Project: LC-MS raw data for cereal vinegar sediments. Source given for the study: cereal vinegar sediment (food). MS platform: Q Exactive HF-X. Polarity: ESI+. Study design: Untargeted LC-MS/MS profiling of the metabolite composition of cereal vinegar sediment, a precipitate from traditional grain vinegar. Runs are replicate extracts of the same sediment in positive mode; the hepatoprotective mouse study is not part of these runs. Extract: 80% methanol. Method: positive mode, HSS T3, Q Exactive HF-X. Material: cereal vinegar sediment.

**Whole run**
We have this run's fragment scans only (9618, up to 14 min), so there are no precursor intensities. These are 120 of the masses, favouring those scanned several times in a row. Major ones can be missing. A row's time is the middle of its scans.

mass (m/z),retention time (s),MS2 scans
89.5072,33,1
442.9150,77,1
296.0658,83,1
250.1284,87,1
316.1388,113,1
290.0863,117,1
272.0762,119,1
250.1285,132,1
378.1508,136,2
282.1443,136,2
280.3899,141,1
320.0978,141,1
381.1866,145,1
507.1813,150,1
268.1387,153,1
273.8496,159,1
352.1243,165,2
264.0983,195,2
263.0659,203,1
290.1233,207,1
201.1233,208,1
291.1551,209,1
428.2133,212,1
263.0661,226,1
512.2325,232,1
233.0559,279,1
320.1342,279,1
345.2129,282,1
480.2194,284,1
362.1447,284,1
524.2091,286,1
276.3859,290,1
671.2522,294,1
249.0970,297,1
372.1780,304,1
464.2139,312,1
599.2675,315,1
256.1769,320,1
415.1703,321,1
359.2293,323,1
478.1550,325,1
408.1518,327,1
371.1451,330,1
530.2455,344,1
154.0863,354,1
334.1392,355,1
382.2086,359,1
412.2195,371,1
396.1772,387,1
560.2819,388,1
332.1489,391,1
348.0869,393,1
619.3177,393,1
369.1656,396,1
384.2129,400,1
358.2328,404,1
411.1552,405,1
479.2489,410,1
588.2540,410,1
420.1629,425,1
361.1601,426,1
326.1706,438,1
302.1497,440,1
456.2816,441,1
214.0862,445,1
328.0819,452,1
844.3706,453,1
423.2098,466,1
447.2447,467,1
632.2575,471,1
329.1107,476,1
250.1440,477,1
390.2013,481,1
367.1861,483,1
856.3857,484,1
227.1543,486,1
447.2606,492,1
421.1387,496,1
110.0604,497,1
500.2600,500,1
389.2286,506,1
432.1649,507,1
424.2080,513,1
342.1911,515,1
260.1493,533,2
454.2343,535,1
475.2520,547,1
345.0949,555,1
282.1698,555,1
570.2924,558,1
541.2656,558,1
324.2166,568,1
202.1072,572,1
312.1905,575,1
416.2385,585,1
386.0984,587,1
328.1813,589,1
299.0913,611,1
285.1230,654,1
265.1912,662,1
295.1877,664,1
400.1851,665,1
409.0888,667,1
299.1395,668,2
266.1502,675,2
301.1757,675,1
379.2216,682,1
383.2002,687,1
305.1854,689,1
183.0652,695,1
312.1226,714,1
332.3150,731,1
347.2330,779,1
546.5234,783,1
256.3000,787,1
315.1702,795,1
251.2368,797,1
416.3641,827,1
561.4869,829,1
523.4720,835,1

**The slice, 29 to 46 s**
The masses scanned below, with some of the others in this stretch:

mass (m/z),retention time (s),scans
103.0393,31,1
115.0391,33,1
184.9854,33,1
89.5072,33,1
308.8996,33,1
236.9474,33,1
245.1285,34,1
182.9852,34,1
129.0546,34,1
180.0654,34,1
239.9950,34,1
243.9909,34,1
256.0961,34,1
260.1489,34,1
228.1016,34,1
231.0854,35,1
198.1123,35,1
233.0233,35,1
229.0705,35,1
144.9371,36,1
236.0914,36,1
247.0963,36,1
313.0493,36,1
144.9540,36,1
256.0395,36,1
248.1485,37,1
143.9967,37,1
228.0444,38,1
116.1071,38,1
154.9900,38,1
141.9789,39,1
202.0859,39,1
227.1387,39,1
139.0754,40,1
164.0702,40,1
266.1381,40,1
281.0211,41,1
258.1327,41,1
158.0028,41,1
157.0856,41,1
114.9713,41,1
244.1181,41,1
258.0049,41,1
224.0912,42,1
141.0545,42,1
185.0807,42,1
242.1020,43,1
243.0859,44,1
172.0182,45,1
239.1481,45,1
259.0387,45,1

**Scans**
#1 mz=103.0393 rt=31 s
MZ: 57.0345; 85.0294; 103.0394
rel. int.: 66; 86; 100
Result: C4H7O3+; most likely C4H6O3 as [M+H]+. No structure assigned. Confidence 0.91.
Possible structures for C4H6O3 [M+H]+ (probability): Acetoacetic acid, CC(=O)CC(=O)O, p=0.17 | Succinic acid semialdehyde, O=CCCC(=O)O, p=0.09 | none of these, p=0.74
Peaks: m/z 103.0394 precursor | m/z 85.0294 C4H5O2+ | m/z 57.0345 C3H5O+

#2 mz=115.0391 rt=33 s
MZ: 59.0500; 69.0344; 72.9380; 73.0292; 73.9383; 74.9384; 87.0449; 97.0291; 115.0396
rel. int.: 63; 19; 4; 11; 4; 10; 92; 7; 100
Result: The ion is C5H7O3+. Confidence 1.00.
Peaks: m/z 115.0396 precursor | m/z 97.0291 C5H5O2+ | m/z 87.0449 C4H7O2+ | m/z 73.0292 C3H5O2+ | m/z 69.0344 C4H5O+ | m/z 59.0500 C3H7O+

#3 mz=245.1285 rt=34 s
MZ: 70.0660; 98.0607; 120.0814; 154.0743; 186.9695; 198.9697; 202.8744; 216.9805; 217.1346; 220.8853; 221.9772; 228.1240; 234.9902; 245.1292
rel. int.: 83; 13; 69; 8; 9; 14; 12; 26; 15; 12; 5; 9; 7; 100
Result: Tentatively cyclo(L-Phe-D-Pro), O=C1NC(Cc2ccccc2)C(=O)N2CCCC12 or a related isomer (C14H16N2O2, [M+H]+). Confidence 0.56. Class: Carboxylic acids and derivatives.
Peaks: m/z 245.1292 precursor | m/z 217.1346 C13H17N2O+ | m/z 120.0814 C8H10N+ | m/z 98.0607 C5H8NO+ | m/z 70.0660 C4H8N+

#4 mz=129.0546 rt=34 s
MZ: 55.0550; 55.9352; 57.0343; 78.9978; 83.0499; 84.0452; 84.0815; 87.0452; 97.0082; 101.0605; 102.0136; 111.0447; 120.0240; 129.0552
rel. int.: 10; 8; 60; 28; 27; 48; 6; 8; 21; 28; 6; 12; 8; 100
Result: The ion is C6H9O3+. Confidence 0.99.
Peaks: m/z 129.0552 precursor | m/z 111.0447 C6H7O2+ | m/z 101.0605 C5H9O2+ | m/z 87.0452 C4H7O2+ | m/z 83.0499 C5H7O+ | m/z 57.0343 C3H5O+ | m/z 55.0550 C4H7+

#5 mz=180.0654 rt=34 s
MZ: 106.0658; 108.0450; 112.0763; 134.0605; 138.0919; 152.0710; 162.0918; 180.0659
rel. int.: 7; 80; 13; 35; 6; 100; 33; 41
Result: The ion is C9H10NO3+. Confidence 1.00.
Peaks: m/z 180.0659 precursor | m/z 152.0710 C8H10NO2+ | m/z 134.0605 C8H8NO+ | m/z 108.0450 C6H6NO+ | m/z 106.0658 C7H8N+

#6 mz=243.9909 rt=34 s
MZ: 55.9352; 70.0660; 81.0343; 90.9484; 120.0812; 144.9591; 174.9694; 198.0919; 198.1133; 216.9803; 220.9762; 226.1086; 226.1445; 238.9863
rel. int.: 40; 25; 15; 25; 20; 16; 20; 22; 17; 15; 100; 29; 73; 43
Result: Likely inorganic or metal-containing ion. Confidence 0.65.

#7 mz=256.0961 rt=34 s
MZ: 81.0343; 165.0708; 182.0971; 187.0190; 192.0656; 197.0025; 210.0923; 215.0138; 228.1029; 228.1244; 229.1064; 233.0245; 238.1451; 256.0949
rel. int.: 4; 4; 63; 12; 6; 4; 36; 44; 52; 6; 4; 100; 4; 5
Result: Precursor loses CO to 228.1029, CH2O2 to 210.0923, C2H2O3 to 182.0971. No confident formula. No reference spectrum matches.

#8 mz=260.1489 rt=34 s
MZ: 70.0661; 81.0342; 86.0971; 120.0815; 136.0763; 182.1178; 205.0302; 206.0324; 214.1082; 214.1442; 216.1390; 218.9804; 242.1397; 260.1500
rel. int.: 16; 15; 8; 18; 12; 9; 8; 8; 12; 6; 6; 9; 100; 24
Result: C12H22NO5+; most likely C12H21NO5 as [M+H]+. No structure assigned. Confidence 0.82.
Peaks: m/z 260.1500 precursor | m/z 242.1397 C12H20NO4+ | m/z 214.1442 C11H20NO3+ | m/z 214.1082 C10H16NO4+ | m/z 182.1178 C10H16NO2+ | m/z 136.0763 C8H10NO+ | m/z 120.0815 C8H10N+ | m/z 86.0971 C5H12N+ | m/z 81.0342 C5H5O+ | m/z 70.0661 C4H8N+

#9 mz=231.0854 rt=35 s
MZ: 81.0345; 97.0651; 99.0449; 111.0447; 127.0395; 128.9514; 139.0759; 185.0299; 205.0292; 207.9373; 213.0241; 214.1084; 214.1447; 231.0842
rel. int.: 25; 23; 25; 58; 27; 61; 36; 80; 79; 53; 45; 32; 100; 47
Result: Low-mass fragments fit 127.0395 C6H7O3+, 111.0447 C6H7O2+, 99.0449 C5H7O2+, 97.0651 C6H9O+, 81.0345 C5H5O+. No confident formula. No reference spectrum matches.

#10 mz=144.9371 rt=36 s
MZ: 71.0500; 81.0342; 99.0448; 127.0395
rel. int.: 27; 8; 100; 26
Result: No confident formula. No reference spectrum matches.

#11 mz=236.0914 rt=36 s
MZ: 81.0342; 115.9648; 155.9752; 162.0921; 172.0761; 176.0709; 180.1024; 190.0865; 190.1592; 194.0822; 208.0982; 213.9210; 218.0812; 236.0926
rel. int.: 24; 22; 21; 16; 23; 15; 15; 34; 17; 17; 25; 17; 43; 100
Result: The ion is C12H14NO4+. Confidence 0.99.
Peaks: m/z 236.0926 precursor | m/z 218.0812 C12H12NO3+ | m/z 208.0982 C11H14NO3+ | m/z 194.0822 C10H12NO3+ | m/z 190.0865 C11H12NO2+ | m/z 180.1024 C10H14NO2+ | m/z 176.0709 C10H10NO2+ | m/z 172.0761 C11H10NO+ | m/z 162.0921 C10H12NO+ | m/z 81.0342 C5H5O+

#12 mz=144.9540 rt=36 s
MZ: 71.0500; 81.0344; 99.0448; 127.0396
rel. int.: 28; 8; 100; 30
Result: No confident formula. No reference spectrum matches.

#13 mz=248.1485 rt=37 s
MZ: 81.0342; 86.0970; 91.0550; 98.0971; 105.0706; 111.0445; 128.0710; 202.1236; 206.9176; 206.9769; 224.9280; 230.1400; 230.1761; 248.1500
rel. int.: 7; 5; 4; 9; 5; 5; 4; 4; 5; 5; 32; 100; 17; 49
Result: The ion is C11H22NO5+. This ion alone may not settle the call. Confidence 0.92.
Peaks: m/z 248.1500 precursor | m/z 230.1400 C11H20NO4+ | m/z 128.0710 C6H10NO2+ | m/z 111.0445 C6H7O2+ | m/z 105.0706 C8H9+ | m/z 98.0971 C6H12N+ | m/z 91.0550 C7H7+ | m/z 86.0970 C5H12N+ | m/z 81.0342 C5H5O+

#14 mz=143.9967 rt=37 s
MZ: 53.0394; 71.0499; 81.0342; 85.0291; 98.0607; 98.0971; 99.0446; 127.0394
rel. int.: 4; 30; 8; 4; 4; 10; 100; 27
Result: Low-mass fragments fit 81.0342 C5H5O+. No confident formula. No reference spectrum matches.

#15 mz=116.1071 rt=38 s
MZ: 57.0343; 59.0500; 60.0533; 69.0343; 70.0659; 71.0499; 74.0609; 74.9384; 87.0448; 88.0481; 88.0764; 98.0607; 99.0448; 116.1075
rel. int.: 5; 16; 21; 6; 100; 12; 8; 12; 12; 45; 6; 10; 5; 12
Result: The ion is C6H14NO+. Confidence 0.99.
Peaks: m/z 116.1075 precursor | m/z 88.0764 C4H10NO+ | m/z 74.0609 C3H8NO+ | m/z 71.0499 C4H7O+ | m/z 70.0659 C4H8N+ | m/z 59.0500 C3H7O+ | m/z 57.0343 C3H5O+

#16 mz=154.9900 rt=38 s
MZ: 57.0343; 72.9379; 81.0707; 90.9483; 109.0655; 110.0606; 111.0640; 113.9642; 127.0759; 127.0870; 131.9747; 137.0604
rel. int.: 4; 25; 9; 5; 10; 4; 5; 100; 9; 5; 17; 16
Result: Likely inorganic or metal-containing ion. Confidence 0.80.

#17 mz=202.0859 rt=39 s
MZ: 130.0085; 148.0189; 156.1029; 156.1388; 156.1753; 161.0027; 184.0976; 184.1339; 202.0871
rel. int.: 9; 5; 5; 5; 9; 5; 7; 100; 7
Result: Best ion formula, uncertain: C12H12NO2+. The call may need more than this one scan. Much of the strong signal is not assigned to this ion.

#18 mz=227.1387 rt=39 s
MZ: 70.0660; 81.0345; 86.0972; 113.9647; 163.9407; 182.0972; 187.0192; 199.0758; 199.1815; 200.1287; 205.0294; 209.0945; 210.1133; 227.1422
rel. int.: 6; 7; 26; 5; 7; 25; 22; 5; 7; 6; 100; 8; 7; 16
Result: Best ion formula, uncertain: C11H19N2O3+. The call may need more than this one scan. Much of the strong signal is not assigned to this ion.

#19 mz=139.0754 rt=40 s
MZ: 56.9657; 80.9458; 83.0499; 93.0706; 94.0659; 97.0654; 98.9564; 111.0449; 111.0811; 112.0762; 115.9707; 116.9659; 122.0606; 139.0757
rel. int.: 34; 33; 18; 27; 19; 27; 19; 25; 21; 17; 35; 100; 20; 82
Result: The ion is C8H11O2+.

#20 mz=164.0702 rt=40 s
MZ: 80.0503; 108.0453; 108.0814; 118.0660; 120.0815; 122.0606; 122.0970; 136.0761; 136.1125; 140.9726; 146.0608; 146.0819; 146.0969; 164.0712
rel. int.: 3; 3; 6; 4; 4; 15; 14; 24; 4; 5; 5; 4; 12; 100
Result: C9H10NO2+; most likely C9H9NO2 as [M+H]+. No structure assigned. Confidence 0.78.
Peaks: m/z 164.0712 precursor | m/z 146.0608 C9H8NO+ | m/z 136.0761 C8H10NO+ | m/z 122.0606 C7H8NO+ | m/z 120.0815 C8H10N+ | m/z 118.0660 C8H8N+ | m/z 108.0814 C7H10N+ | m/z 108.0453 C6H6NO+ | m/z 80.0503 C5H6N+

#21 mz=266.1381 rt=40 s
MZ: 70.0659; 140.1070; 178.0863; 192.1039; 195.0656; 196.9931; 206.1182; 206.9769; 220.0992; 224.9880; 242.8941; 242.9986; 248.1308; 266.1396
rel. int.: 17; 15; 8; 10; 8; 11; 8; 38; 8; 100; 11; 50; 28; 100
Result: Low-mass fragments fit 70.0659 C4H8N+. No confident formula. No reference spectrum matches.

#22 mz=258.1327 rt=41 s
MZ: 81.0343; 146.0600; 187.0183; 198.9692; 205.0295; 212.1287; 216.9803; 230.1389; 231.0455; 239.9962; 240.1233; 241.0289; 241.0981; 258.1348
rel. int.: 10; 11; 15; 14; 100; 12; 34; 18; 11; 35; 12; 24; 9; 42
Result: Precursor loses H2O to 240.1233, CO to 230.1389, CH2O2 to 212.1287. Low-mass fragments fit 81.0343 C5H5O+. No confident formula. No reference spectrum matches.

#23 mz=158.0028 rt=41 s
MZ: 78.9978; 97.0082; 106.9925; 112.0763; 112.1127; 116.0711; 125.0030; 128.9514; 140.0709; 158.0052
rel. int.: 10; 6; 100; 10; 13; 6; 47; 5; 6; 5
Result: No confident formula. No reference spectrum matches.

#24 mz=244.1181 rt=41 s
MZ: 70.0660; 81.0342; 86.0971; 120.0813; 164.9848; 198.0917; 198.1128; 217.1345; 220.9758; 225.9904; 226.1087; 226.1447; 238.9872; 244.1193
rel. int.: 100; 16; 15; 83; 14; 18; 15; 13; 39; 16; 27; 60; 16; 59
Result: Precursor loses H2O to 226.1087, CH2O2 to 198.1128. Low-mass fragments fit 120.0813 C8H10N+, 86.0971 C5H12N+, 81.0342 C5H5O+, 70.0660 C4H8N+. No confident formula. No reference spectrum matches.

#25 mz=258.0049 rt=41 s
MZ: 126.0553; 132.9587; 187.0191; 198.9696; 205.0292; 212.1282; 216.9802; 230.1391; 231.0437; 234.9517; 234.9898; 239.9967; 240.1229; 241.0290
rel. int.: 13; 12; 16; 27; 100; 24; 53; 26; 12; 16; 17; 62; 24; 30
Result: Precursor loses H2O to 239.9967. No confident formula. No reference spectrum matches.

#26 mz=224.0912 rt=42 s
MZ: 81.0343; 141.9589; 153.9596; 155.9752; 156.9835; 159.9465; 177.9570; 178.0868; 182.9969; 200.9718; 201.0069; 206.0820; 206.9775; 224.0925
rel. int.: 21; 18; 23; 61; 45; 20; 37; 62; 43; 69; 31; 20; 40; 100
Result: Best ion formula, uncertain: C11H14NO4+. Much of the strong signal is not assigned to this ion.

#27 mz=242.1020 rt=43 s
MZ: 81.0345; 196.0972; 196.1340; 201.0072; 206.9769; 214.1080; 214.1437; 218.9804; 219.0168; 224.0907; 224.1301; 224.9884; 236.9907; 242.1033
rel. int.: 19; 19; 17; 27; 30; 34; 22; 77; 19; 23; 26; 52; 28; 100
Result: C11H16NO5+; most likely C11H15NO5 as [M+H]+. No structure assigned.

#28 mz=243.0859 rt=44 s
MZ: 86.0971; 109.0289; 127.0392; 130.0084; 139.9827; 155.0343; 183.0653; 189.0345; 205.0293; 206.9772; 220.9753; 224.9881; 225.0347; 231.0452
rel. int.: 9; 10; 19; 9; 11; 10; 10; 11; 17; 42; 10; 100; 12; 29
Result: Low-mass fragments fit 109.0289 C6H5O2+. No confident formula. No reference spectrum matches.

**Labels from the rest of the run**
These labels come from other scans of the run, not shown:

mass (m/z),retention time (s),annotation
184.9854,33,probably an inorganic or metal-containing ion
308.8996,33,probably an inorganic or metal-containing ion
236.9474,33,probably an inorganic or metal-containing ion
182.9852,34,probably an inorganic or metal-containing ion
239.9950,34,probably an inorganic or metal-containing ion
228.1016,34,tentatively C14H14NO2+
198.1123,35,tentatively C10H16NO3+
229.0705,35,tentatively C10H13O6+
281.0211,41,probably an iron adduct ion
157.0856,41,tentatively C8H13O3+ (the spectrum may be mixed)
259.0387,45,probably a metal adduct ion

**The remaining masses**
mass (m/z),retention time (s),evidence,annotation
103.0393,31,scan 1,probably C4H6O3 [M+H]+
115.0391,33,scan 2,C5H7O3+
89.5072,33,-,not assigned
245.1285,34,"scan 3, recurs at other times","tentatively cyclo(L-Phe-D-Pro) or an isomer, C14H16N2O2 [M+H]+ (perhaps background, or a peak's tail)"
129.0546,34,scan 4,C6H9O3+
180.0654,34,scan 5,C9H10NO3+
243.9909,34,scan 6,probably an inorganic or metal-containing ion
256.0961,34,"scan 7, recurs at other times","not assigned (perhaps background, or a peak's tail)"
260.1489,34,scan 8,probably C12H21NO5 [M+H]+
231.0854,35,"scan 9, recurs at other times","not assigned (perhaps background, or a peak's tail)"
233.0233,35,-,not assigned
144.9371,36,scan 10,not assigned
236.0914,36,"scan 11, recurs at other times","C12H14NO4+ (perhaps background, or a peak's tail)"
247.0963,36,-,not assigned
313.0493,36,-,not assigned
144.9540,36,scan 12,not assigned
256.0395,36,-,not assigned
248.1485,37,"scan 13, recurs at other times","probably C11H22NO5+ (perhaps background, or a peak's tail)"
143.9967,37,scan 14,not assigned
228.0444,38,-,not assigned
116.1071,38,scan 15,C6H14NO+
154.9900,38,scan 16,probably an inorganic or metal-containing ion
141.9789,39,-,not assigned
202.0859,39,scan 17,tentatively C12H12NO2+ (the spectrum may be mixed)
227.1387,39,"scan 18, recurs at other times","tentatively C11H19N2O3+ (the spectrum may be mixed) (perhaps background, or a peak's tail)"
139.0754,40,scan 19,probably C8H11O2+
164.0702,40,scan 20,probably C9H9NO2 [M+H]+
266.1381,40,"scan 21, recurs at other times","not assigned (perhaps background, or a peak's tail)"
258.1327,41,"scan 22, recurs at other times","not assigned (perhaps background, or a peak's tail)"
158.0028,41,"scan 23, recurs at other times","not assigned (perhaps background, or a peak's tail)"
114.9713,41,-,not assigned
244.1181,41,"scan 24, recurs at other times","not assigned (perhaps background, or a peak's tail)"
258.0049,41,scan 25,not assigned
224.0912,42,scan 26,tentatively C11H14NO4+ (the spectrum may be mixed)
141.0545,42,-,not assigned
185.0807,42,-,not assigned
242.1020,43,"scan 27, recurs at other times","probably C11H15NO5 [M+H]+ (perhaps background, or a peak's tail)"
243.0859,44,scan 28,not assigned
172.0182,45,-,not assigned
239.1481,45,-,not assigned